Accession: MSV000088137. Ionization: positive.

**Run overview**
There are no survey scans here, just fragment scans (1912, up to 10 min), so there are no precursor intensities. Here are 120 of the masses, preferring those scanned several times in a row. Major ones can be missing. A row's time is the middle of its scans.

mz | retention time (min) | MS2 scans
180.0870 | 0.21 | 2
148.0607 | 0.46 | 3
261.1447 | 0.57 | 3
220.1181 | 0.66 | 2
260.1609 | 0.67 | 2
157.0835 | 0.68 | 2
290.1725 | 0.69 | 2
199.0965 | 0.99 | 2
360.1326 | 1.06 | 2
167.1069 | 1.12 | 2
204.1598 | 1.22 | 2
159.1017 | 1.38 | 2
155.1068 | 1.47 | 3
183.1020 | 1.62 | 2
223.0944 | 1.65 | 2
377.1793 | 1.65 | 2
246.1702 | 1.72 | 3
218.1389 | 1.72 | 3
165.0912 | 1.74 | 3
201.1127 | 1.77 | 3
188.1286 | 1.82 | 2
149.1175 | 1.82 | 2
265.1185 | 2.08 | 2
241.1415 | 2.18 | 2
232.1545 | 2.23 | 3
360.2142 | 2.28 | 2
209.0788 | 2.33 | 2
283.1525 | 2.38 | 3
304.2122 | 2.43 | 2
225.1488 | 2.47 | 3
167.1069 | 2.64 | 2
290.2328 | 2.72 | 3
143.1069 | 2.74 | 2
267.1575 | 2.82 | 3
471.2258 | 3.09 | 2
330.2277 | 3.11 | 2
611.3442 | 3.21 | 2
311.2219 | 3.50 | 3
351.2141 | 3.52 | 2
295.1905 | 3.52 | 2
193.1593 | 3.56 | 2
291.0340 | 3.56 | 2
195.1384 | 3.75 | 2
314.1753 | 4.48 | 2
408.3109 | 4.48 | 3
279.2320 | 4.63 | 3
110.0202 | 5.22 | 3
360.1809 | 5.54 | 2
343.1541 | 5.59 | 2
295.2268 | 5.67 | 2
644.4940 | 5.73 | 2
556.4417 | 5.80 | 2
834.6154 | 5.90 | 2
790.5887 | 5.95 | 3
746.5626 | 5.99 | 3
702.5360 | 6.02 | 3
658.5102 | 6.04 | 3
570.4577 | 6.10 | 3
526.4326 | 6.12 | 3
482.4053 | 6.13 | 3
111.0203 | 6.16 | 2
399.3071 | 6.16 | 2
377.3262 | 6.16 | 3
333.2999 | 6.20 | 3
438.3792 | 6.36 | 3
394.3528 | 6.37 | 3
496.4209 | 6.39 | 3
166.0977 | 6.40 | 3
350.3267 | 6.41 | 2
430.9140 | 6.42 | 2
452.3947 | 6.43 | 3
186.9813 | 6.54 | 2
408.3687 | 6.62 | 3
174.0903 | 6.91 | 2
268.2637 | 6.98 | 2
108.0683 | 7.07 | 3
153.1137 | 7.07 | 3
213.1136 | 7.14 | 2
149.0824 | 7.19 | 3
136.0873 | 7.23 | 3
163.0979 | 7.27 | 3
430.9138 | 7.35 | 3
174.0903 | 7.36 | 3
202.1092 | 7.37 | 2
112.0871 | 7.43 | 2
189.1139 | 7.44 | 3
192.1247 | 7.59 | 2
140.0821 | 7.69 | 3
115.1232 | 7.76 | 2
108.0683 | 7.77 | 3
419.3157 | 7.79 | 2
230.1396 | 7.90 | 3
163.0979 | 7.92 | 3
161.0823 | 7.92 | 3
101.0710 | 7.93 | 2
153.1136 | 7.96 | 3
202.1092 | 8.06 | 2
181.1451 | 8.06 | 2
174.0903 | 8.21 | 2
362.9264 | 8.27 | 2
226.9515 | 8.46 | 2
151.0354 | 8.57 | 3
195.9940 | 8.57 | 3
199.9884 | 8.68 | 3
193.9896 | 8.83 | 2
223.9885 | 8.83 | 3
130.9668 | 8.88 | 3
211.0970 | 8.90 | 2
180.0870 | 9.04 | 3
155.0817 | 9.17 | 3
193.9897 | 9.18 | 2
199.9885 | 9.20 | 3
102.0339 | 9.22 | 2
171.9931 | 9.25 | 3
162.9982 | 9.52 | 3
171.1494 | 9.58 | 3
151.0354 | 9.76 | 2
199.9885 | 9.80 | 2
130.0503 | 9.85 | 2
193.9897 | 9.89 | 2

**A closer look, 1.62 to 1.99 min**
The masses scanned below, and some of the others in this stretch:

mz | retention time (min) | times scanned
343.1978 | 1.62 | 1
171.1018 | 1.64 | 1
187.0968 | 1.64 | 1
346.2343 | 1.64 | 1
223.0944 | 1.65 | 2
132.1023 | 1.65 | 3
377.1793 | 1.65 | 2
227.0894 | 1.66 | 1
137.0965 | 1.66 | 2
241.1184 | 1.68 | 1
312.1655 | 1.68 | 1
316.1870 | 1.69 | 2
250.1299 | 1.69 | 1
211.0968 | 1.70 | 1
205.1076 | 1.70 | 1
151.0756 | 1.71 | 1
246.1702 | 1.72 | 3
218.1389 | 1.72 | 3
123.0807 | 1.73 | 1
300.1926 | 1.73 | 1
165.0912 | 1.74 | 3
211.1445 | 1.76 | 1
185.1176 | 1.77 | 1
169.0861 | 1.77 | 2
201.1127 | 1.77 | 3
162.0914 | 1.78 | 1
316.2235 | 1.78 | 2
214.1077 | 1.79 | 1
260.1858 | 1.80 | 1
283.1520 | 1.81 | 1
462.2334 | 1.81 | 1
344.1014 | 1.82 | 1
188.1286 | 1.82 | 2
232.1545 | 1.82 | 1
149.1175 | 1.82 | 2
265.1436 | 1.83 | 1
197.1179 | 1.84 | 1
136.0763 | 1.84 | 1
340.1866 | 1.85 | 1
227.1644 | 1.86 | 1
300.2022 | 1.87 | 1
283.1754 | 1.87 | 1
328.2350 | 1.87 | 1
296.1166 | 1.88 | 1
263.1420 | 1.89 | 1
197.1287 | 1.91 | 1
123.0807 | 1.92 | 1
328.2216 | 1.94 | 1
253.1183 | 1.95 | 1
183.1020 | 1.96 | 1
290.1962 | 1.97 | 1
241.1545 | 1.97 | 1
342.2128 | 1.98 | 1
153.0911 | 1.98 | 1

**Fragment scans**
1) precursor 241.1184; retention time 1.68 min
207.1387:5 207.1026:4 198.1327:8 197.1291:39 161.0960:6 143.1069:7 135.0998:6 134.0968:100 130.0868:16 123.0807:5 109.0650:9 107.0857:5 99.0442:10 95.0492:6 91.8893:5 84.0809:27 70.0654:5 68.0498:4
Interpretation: Ion formula C11H17N2O4+; adduct and structure open.
Peak assignments:
  68.0498 C4H6N+ (C7H11NO4 lost)
  70.0654 C4H8N+ (C7H9NO4 lost)
  84.0809 C5H10N+ (C6H7NO4 lost)
  95.0492 C6H7O+ (C5H10N2O3 lost)
  99.0442 C5H7O2+ (C6H10N2O2 lost)
  107.0857 C8H11+ (C3H6N2O4 lost)
  109.0650 C7H9O+ (C4H8N2O3 lost)
  123.0807 C8H11O+ (C3H6N2O3 lost)
  130.0868 C6H12NO2+ (C5H5NO2 lost)
  134.0968 C9H12N+ (C2H5NO4 lost)
  143.1069 C8H15O2+ (C3H2N2O2 lost)
  197.1291 C10H17N2O2+ (CO2 lost)

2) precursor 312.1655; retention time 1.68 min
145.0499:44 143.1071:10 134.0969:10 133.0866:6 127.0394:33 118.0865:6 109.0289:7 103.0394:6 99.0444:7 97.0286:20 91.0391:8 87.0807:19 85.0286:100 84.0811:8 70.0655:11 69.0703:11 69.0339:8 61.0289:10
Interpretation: C12H26NO8+; most likely C12H22O8 as [M+NH4]+. No structure assigned.
Peak assignments:
  61.0289 C2H5O2+
  69.0339 C4H5O+
  69.0703 C5H9+
  85.0286 C4H5O2+
  87.0807 C5H11O+
  91.0391 C3H7O3+
  97.0286 C5H5O2+
  99.0444 C5H7O2+
  103.0394 C4H7O3+
  109.0289 C6H5O2+
  127.0394 C6H7O3+
  133.0866 C6H13O3+ (C6H13NO5 lost)
  143.1071 C8H15O2+ (C4H11NO6 lost)
  145.0499 C6H9O4+

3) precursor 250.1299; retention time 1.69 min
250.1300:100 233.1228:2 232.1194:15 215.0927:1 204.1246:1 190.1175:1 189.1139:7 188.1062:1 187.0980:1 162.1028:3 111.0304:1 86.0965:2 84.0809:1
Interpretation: C11H16N5O2+; most likely C11H15N5O2 as [M+H]+. No structure assigned.
Peak assignments:
  84.0809 C5H10N+ (C6H6N4O2 lost)
  86.0965 C5H12N+ (C6H4N4O2 lost)
  162.1028 C9H12N3+ (C2H4N2O2 lost)
  187.0980 C10H11N4+ (CH5NO2 lost)
  189.1139 C10H13N4+ (CH3NO2 lost)
  204.1246 C10H14N5+ (CH2O2 lost)
  232.1194 C11H14N5O+ (H2O lost)
  250.1300 C11H16N5O2+ precursor

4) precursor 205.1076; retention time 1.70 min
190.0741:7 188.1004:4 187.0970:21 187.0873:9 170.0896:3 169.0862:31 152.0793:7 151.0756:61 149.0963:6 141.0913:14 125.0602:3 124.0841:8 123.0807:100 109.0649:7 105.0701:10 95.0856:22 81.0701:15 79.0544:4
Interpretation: C9H17O5+; most likely C9H16O5 as [M+H]+. No structure assigned.
Peak assignments:
  79.0544 C6H7+
  81.0701 C6H9+ (C3H8O5 lost)
  95.0856 C7H11+ (C2H6O5 lost)
  105.0701 C8H9+
  109.0649 C7H9O+
  123.0807 C8H11O+
  141.0913 C8H13O2+ (CH2O2 + H2O lost)
  151.0756 C9H11O2+ (3 H2O lost)
  169.0862 C9H13O3+ (2 H2O lost)
  187.0970 C9H15O4+ (H2O lost)

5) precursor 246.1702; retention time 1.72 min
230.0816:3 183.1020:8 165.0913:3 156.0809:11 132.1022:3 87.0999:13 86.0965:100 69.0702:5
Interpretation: Ion formula C12H24NO4+; adduct and structure open.
Peak assignments:
  69.0702 C5H9+ (C7H15NO4 lost)
  86.0965 C5H12N+ (C7H12O4 lost)
  183.1020 C10H15O3+

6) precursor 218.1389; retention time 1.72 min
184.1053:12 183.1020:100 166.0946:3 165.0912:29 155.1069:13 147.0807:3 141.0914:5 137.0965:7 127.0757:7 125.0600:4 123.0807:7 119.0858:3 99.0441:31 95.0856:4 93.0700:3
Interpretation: C10H20NO4+; most likely C10H16O4 as [M+NH4]+. No structure assigned.
Structure candidates for C10H16O4 [M+NH4]+, most likely first:
  6,9-dioxo-decanoic acid, CC(=O)CCC(=O)CCCCC(=O)O 0.18
  other 0.82
Peak assignments:
  99.0441 C5H7O2+ (C5H13NO2 lost)
  123.0807 C8H11O+
  125.0600 C7H9O2+
  127.0757 C7H11O2+ (C3H9NO2 lost)
  137.0965 C9H13O+
  141.0914 C8H13O2+ (C2H7NO2 lost)
  155.1069 C9H15O2+ (CH5NO2 lost)
  165.0912 C10H13O2+ (2 H2O + NH3 lost)
  183.1020 C10H15O3+ (H2O + NH3 lost)

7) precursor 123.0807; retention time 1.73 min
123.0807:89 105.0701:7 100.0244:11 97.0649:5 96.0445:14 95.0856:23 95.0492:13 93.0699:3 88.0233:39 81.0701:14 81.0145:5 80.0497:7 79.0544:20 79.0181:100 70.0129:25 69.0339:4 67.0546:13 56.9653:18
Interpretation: C8H11O+; most likely C8H10O as [M+H]+. No structure assigned.
Peak assignments:
  67.0546 C5H7+ (C3H4O lost)
  69.0339 C4H5O+ (C4H6 lost)
  79.0181 C5H3O+ (C3H8 lost)
  79.0544 C6H7+ (C2H4O lost)
  81.0701 C6H9+ (C2H2O lost)
  95.0492 C6H7O+ (C2H4 lost)
  95.0856 C7H11+ (CO lost)
  97.0649 C6H9O+ (C2H2 lost)
  105.0701 C8H9+ (H2O lost)
  123.0807 C8H11O+ precursor

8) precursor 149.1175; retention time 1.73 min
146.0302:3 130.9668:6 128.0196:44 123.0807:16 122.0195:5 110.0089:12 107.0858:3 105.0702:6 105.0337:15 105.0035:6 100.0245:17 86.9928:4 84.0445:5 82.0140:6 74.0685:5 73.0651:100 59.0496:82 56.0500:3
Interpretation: C7H17O3+; most likely C7H16O3 as [M+H]+. No structure assigned. Likely class: Organooxygen compounds.
Peak assignments:
  59.0496 C3H7O+ (C4H10O2 lost)
  73.0651 C4H9O+ (C3H8O2 lost)

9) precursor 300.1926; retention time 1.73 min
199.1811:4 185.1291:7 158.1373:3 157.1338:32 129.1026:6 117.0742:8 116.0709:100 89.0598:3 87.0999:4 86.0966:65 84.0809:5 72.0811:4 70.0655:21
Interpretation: C14H26N3O4+; most likely C14H25N3O4 as [M+H]+. No structure assigned.
Structure candidates for C14H25N3O4 [M+H]+, most likely first:
  Ala-Ile-Pro, CCC(C)C(NC(=O)C(C)N)C(=O)N1CCCC1C(=O)O 0.11
  Ala-Leu-Pro, CC(C)CC(NC(=O)C(C)N)C(=O)N1CCCC1C(=O)O 0.09
  other 0.80
Peak assignments:
  70.0655 C4H8N+
  72.0811 C4H10N+
  84.0809 C5H10N+
  86.0966 C5H12N+
  116.0709 C5H10NO2+ (C9H16N2O2 lost)
  129.1026 C6H13N2O+ (C8H13NO3 lost)
  157.1338 C8H17N2O+ (C6H9NO3 lost)
  185.1291 C9H17N2O2+ (C5H9NO2 lost)
  199.1811 C11H23N2O+ (C3H3NO3 lost)

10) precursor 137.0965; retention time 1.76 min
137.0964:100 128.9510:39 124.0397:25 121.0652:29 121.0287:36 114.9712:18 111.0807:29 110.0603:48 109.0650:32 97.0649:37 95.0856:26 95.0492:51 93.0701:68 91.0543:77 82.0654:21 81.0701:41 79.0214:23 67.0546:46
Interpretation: Ion formula C9H13O+; adduct and structure open.
Peak assignments:
  67.0546 C5H7+ (C4H6O lost)
  81.0701 C6H9+ (C3H4O lost)
  91.0543 C7H7+ (C2H6O lost)
  93.0701 C7H9+ (C2H4O lost)
  95.0492 C6H7O+ (C3H6 lost)
  95.0856 C7H11+ (C2H2O lost)
  97.0649 C6H9O+ (C3H4 lost)
  109.0650 C7H9O+ (C2H4 lost)
  111.0807 C7H11O+ (C2H2 lost)
  121.0652 C8H9O+ (CH4 lost)
  137.0964 C9H13O+ precursor

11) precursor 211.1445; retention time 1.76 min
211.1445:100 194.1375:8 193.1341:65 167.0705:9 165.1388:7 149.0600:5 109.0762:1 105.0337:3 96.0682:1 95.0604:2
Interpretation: C11H19N2O2+; most likely C11H18N2O2 as [M+H]+. No structure assigned.
Structure candidates for C11H18N2O2 [M+H]+, most likely first:
  8-(1H-imidazol-5-yl)octanoic acid, O=C(O)CCCCCCCc1cnc[nH]1 0.38
  other 0.62
Peak assignments:
  165.1388 C10H17N2+ (CH2O2 lost)
  193.1341 C11H17N2O+ (H2O lost)
  211.1445 C11H19N2O2+ precursor

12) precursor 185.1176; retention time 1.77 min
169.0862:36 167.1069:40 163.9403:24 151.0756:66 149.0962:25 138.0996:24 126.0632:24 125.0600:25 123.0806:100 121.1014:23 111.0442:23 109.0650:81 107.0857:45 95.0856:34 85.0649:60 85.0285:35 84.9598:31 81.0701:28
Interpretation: C10H17O3+; most likely C10H16O3 as [M+H]+. No structure assigned.
Peak assignments:
  81.0701 C6H9+ (C4H8O3 lost)
  85.0285 C4H5O2+ (C6H12O lost)
  85.0649 C5H9O+ (C5H8O2 lost)
  95.0856 C7H11+ (C3H6O3 lost)
  107.0857 C8H11+ (C2H6O3 lost)
  109.0650 C7H9O+ (C3H8O2 lost)
  111.0442 C6H7O2+ (C4H10O lost)
  121.1014 C9H13+ (CH2O2 + H2O lost)
  123.0806 C8H11O+ (C2H6O2 lost)
  125.0600 C7H9O2+ (C3H8O lost)
  149.0962 C10H13O+ (2 H2O lost)
  151.0756 C9H11O2+
  167.1069 C10H15O2+ (H2O lost)
  169.0862 C9H13O3+ (CH4 lost)

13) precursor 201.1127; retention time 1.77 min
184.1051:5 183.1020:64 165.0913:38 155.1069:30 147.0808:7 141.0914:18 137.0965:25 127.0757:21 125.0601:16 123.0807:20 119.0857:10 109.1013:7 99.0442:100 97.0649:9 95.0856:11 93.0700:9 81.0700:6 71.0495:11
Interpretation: Elutes with scan 6, and together they fit one molecule, C10H16O4, as [M+NH4]+ there and [M+H]+ here. So this ion is probably C10H17O4+.
Peak assignments:
  71.0495 C4H7O+ (C6H10O3 lost)
  81.0700 C6H9+ (C4H8O4 lost)
  93.0700 C7H9+ (C3H8O4 lost)
  95.0856 C7H11+ (C3H6O4 lost)
  97.0649 C6H9O+ (C4H8O3 lost)
  99.0442 C5H7O2+ (C5H10O2 lost)
  109.1013 C8H13+ (C2H4O4 lost)
  119.0857 C9H11+
  123.0807 C8H11O+ (C2H6O3 lost)
  125.0601 C7H9O2+ (C3H8O2 lost)
  127.0757 C7H11O2+ (C3H6O2 lost)
  137.0965 C9H13O+ (CH2O2 + H2O lost)
  141.0914 C8H13O2+ (C2H4O2 lost)
  147.0808 C10H11O+ (3 H2O lost)
  155.1069 C9H15O2+ (CH2O2 lost)
  165.0913 C10H13O2+ (2 H2O lost)
  183.1020 C10H15O3+ (H2O lost)

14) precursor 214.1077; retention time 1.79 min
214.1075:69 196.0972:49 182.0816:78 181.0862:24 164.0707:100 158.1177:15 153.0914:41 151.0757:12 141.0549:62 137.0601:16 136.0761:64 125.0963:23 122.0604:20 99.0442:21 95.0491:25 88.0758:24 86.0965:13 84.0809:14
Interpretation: Ion formula C10H16NO4+; adduct and structure open.
Peak assignments:
  84.0809 C5H10N+ (C5H6O4 lost)
  86.0965 C5H12N+ (C5H4O4 lost)
  88.0758 C4H10NO+ (C6H6O3 lost)
  95.0491 C6H7O+ (C4H9NO3 lost)
  99.0442 C5H7O2+ (C5H9NO2 lost)
  122.0604 C7H8NO+ (C3H8O3 lost)
  125.0963 C8H13O+ (C2H3NO3 lost)
  136.0761 C8H10NO+ (C2H6O3 lost)
  137.0601 C8H9O2+ (C2H7NO2 lost)
  141.0549 C7H9O3+ (C3H7NO lost)
  151.0757 C9H11O2+ (CH5NO2 lost)
  153.0914 C9H13O2+ (CH3NO2 lost)
  158.1177 C8H16NO2+ (C2O2 lost)
  164.0707 C9H10NO2+
  182.0816 C9H12NO3+ (CH4O lost)
  196.0972 C10H14NO3+ (H2O lost)
  214.1075 C10H16NO4+ precursor

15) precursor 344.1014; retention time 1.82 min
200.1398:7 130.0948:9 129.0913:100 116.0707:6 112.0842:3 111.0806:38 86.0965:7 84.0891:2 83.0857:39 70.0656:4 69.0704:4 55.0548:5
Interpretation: Low-mass fragments fit 129.0913 C7H13O2+, 116.0707 C5H10NO2+, 111.0806 C7H11O+, 86.0965 C5H12N+, 83.0857 C6H11+, 55.0548 C4H7+. Ranked ion formulas (unconfirmed): C11H22NO9S+, score 0.33. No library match.

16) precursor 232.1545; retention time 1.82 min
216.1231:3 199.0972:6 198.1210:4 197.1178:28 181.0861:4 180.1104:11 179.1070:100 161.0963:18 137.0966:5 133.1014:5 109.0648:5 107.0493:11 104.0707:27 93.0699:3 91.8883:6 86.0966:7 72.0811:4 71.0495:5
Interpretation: Ion formula C11H22NO4+; adduct and structure open.
Peak assignments:
  71.0495 C4H7O+ (C7H15NO3 lost)
  107.0493 C7H7O+
  109.0648 C7H9O+
  133.1014 C10H13+
  137.0966 C9H13O+
  161.0963 C11H13O+
  179.1070 C11H15O2+ (2 H2O + NH3 lost)
  197.1178 C11H17O3+ (H2O + NH3 lost)

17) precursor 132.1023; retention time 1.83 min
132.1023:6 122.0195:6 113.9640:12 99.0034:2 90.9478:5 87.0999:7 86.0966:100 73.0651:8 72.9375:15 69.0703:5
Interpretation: C6H14NO2+; most likely C6H13NO2 as [M+H]+. No structure assigned.
Structure candidates for C6H13NO2 [M+H]+, most likely first:
  Leucine, CC(C)CC(N)C(=O)O 0.11
  Isoleucine, CCC(C)C(N)C(=O)O 0.11
  Norleucine, CCCCC(N)C(=O)O 0.05
  other 0.73
Peak assignments:
  69.0703 C5H9+ (CH5NO2 lost)
  73.0651 C4H9O+ (C2H5NO lost)
  86.0966 C5H12N+ (CH2O2 lost)
  132.1023 C6H14NO2+ precursor

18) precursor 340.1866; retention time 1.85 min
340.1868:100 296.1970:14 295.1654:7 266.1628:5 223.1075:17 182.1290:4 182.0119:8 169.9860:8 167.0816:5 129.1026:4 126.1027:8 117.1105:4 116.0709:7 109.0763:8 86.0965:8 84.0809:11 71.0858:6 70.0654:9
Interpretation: Best ion formula, uncertain: C16H26N3O5+. This scan alone may not settle the call.
Peak assignments:
  70.0654 C4H8N+
  71.0858 C5H11+
  84.0809 C5H10N+
  86.0965 C5H12N+
  109.0763 C6H9N2+
  116.0709 C5H10NO2+
  126.1027 C6H12N3+
  129.1026 C6H13N2O+
  167.0816 C8H11N2O2+ (C8H15NO3 lost)
  182.1290 C9H16N3O+ (C7H10O4 lost)
  223.1075 C11H15N2O3+ (C5H11NO2 lost)
  266.1628 C14H22N2O3+•
  295.1654 C15H23N2O4+ (CH3NO lost)
  296.1970 C15H26N3O3+ (CO2 lost)
  340.1868 C16H26N3O5+ precursor

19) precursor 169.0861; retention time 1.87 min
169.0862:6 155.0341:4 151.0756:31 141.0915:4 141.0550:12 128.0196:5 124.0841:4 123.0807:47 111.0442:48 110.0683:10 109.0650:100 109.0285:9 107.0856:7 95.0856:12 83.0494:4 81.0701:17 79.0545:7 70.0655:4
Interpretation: C9H13O3+; most likely C9H12O3 as [M+H]+. No structure assigned.
Peak assignments:
  79.0545 C6H7+ (C3H6O3 lost)
  81.0701 C6H9+ (C3H4O3 lost)
  95.0856 C7H11+ (C2H2O3 lost)
  107.0856 C8H11+ (CH2O3 lost)
  109.0285 C6H5O2+ (C3H8O lost)
  109.0650 C7H9O+ (C2H4O2 lost)
  111.0442 C6H7O2+ (C3H6O lost)
  123.0807 C8H11O+ (CH2O2 lost)
  141.0550 C7H9O3+ (C2H4 lost)
  151.0756 C9H11O2+ (H2O lost)
  169.0862 C9H13O3+ precursor

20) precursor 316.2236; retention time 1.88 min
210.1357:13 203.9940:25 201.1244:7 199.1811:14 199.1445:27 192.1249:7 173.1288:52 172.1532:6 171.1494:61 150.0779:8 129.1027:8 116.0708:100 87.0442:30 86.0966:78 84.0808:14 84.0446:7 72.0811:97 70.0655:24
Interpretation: C15H30N3O4+; most likely C15H29N3O4 as [M+H]+. No structure assigned.
Peak assignments:
  70.0655 C4H8N+
  72.0811 C4H10N+
  84.0446 C4H6NO+
  84.0808 C5H10N+
  86.0966 C5H12N+
  87.0442 C4H7O2+
  116.0708 C5H10NO2+
  129.1027 C6H13N2O+ (C9H17NO3 lost)
  171.1494 C9H19N2O+ (C6H11NO3 lost)
  173.1288 C8H17N2O2+ (C7H13NO2 lost)
  199.1445 C10H19N2O2+ (C5H11NO2 lost)
  199.1811 C11H23N2O+ (C4H7NO3 lost)
  201.1244 C9H17N2O3+ (C6H13NO lost)
  210.1357 C11H18N2O2+•

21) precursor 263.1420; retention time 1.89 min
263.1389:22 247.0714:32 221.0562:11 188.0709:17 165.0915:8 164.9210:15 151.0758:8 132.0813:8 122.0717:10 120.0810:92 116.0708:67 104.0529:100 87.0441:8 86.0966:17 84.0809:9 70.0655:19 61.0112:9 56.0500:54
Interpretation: C11H23N2O3S+; most likely C11H22N2O3S as [M+H]+. No structure assigned. Likely class: Carboxylic acids and derivatives.
Structure candidates for C11H22N2O3S [M+H]+, most likely first:
  Met-Leu, CSCCC(N)C(=O)NC(CC(C)C)C(=O)O 0.21
  methionylisoleucine, CCC(C)C(NC(=O)C(N)CCSC)C(=O)O 0.16
  other 0.63
Peak assignments:
  56.0500 C3H6N+
  61.0112 C2H5S+
  70.0655 C4H8N+ (C7H15NO3S lost)
  84.0809 C5H10N+ (C6H13NO3S lost)
  86.0966 C5H12N+ (C6H11NO3S lost)
  87.0441 C4H7O2+ (C7H16N2OS lost)
  104.0529 C4H10NS+ (C7H13NO3 lost)
  116.0708 C5H10NO2+ (C6H13NOS lost)
  120.0810 C8H10N+
  132.0813 C9H10N+
  151.0758 C9H11O2+
  165.0915 C10H13O2+

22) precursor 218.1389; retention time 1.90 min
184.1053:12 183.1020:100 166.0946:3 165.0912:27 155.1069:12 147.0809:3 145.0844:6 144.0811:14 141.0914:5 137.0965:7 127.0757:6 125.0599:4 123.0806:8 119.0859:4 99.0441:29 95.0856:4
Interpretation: C10H20NO4+; most likely C10H16O4 as [M+NH4]+. No structure assigned.
Structure candidates for C10H16O4 [M+NH4]+, most likely first:
  6,9-dioxo-decanoic acid, CC(=O)CCC(=O)CCCCC(=O)O 0.18
  other 0.82
Peak assignments:
  95.0856 C7H11+ (C3H9NO4 lost)
  99.0441 C5H7O2+ (C5H13NO2 lost)
  123.0806 C8H11O+
  127.0757 C7H11O2+ (C3H9NO2 lost)
  137.0965 C9H13O+
  141.0914 C8H13O2+ (C2H7NO2 lost)
  155.1069 C9H15O2+ (CH5NO2 lost)
  165.0912 C10H13O2+ (2 H2O + NH3 lost)
  183.1020 C10H15O3+ (H2O + NH3 lost)

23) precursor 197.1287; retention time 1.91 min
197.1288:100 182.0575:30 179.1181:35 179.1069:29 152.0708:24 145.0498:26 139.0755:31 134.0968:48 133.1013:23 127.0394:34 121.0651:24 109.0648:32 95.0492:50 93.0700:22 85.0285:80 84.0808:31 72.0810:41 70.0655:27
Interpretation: Level 4: C10H17N2O2+.
Peak assignments:
  70.0655 C4H8N+ (C6H9NO2 lost)
  72.0810 C4H10N+ (C6H7NO2 lost)
  84.0808 C5H10N+ (C5H7NO2 lost)
  85.0285 C4H5O2+ (C6H12N2 lost)
  93.0700 C7H9+ (C3H8N2O2 lost)
  95.0492 C6H7O+ (C4H10N2O lost)
  109.0648 C7H9O+ (C3H8N2O lost)
  121.0651 C8H9O+ (C2H8N2O lost)
  134.0968 C9H12N+ (CH5NO2 lost)
  139.0755 C8H11O2+ (C2H6N2 lost)
  152.0708 C8H10NO2+ (C2H7N lost)
  179.1181 C10H15N2O+ (H2O lost)
  197.1288 C10H17N2O2+ precursor

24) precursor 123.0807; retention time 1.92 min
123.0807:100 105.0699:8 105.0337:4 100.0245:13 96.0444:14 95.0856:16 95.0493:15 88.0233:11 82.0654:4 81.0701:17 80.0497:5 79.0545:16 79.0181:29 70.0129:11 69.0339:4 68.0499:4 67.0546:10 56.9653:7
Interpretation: Ion formula C8H11O+; adduct and structure open. Possibly formed in the source.
Peak assignments:
  67.0546 C5H7+ (C3H4O lost)
  69.0339 C4H5O+ (C4H6 lost)
  79.0181 C5H3O+ (C3H8 lost)
  79.0545 C6H7+ (C2H4O lost)
  81.0701 C6H9+ (C2H2O lost)
  95.0493 C6H7O+ (C2H4 lost)
  95.0856 C7H11+ (CO lost)
  105.0699 C8H9+ (H2O lost)
  123.0807 C8H11O+ precursor

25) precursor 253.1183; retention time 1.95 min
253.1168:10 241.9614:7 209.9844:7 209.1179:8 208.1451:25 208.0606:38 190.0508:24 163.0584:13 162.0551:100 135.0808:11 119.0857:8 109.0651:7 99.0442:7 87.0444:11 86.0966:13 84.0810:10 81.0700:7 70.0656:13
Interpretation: Ion formula C12H17N2O4+; adduct and structure open.
Peak assignments:
  70.0656 C4H8N+ (C8H9NO4 lost)
  81.0700 C6H9+ (C6H8N2O4 lost)
  84.0810 C5H10N+ (C7H7NO4 lost)
  86.0966 C5H12N+ (C7H5NO4 lost)
  87.0444 C4H7O2+ (C8H10N2O2 lost)
  99.0442 C5H7O2+ (C7H10N2O2 lost)
  109.0651 C7H9O+ (C5H8N2O3 lost)
  119.0857 C9H11+ (C3H6N2O4 lost)
  135.0808 C9H11O+ (C3H6N2O3 lost)
  162.0551 C9H8NO2+ (C3H9NO2 lost)
  190.0508 C10H8NO3+
  208.0606 C10H10NO4+ (C2H7N lost)
  253.1168 C12H17N2O4+ precursor

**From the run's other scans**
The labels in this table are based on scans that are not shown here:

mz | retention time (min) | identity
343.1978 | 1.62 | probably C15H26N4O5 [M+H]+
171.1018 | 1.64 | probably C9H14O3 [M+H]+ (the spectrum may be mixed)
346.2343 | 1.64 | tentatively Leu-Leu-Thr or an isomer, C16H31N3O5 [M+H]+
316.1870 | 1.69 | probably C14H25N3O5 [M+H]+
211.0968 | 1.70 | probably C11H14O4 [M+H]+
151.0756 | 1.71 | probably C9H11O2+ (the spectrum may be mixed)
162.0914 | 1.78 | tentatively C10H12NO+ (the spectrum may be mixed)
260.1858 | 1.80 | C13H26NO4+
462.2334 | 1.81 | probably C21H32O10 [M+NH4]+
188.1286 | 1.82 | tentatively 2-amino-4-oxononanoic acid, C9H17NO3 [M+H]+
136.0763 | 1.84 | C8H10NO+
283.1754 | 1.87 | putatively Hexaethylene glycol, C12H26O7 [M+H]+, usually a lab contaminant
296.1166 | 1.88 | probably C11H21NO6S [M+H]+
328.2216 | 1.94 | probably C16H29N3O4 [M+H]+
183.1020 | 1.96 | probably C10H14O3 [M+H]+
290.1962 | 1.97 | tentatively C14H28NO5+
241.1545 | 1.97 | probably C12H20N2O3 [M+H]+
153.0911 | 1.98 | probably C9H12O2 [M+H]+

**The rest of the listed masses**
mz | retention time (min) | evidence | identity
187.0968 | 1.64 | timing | probably [M+H-H2O]+ of the molecule that gives 205.1076 (C9H16O5)
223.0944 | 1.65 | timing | probably [M+Na]+ of the molecule that gives 218.1389 (C10H16O4)
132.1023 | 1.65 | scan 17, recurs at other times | probably C6H13NO2 [M+H]+ (perhaps background, or a peak's tail)
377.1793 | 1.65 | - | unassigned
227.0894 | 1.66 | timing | probably [M+Na]+ of the molecule that gives 205.1076 (C9H16O5)
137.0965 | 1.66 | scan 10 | C9H13O+
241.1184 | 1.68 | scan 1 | C11H17N2O4+
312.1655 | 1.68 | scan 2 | probably C12H22O8 [M+NH4]+
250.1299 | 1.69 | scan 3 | probably C11H15N5O2 [M+H]+
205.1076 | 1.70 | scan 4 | probably C9H16O5 [M+H]+
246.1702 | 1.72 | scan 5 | C12H24NO4+
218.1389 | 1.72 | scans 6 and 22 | probably C10H16O4 [M+NH4]+
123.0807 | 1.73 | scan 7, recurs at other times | probably C8H10O [M+H]+ (perhaps background, or a peak's tail)
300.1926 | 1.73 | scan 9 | probably C14H25N3O4 [M+H]+
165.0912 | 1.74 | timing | probably [M+H-2H2O]+ of the molecule that gives 218.1389 (C10H16O4)
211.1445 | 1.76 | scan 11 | probably C11H18N2O2 [M+H]+
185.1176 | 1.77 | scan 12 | probably C10H16O3 [M+H]+
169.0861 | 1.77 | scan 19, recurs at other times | probably C9H12O3 [M+H]+ (perhaps background, or a peak's tail)
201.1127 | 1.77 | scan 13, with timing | probably [M+H]+ of the molecule that gives 218.1389 (C10H16O4)
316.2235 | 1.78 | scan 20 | probably C15H29N3O4 [M+H]+
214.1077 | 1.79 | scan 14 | C10H16NO4+
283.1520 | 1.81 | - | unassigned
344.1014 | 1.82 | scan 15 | unassigned
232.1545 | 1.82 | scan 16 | C11H22NO4+
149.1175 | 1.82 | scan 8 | probably C7H16O3 [M+H]+
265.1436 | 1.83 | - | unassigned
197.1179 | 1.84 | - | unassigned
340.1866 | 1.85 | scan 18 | tentatively C16H26N3O5+
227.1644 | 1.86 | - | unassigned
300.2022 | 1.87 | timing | probably [M+NH4]+ of the molecule that gives 283.1754 (putatively Hexaethylene glycol), usually a lab contaminant
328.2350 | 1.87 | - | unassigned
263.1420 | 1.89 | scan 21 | probably C11H22N2O3S [M+H]+
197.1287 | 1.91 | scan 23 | C10H17N2O2+
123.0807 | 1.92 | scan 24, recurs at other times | C8H11O+ (perhaps background, or a peak's tail)
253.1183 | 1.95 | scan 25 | C12H17N2O4+
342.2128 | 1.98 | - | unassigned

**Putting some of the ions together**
- At 1.70 min, 3 masses probably come from one molecule, C9H16O5: 205.1076 [M+H]+, 227.0894 [M+Na]+ and 187.0968 [M+H-H2O]+.
- At 1.72 min, 4 masses probably come from one molecule, C10H16O4: 218.1389 [M+NH4]+, 201.1127 [M+H]+, 223.0944 [M+Na]+ and 165.0912 [M+H-2H2O]+.
- At 1.87 min, 2 masses probably come from one molecule, putatively Hexaethylene glycol (C12H26O7), usually a lab contaminant: 283.1754 [M+H]+ and 300.2022 [M+NH4]+.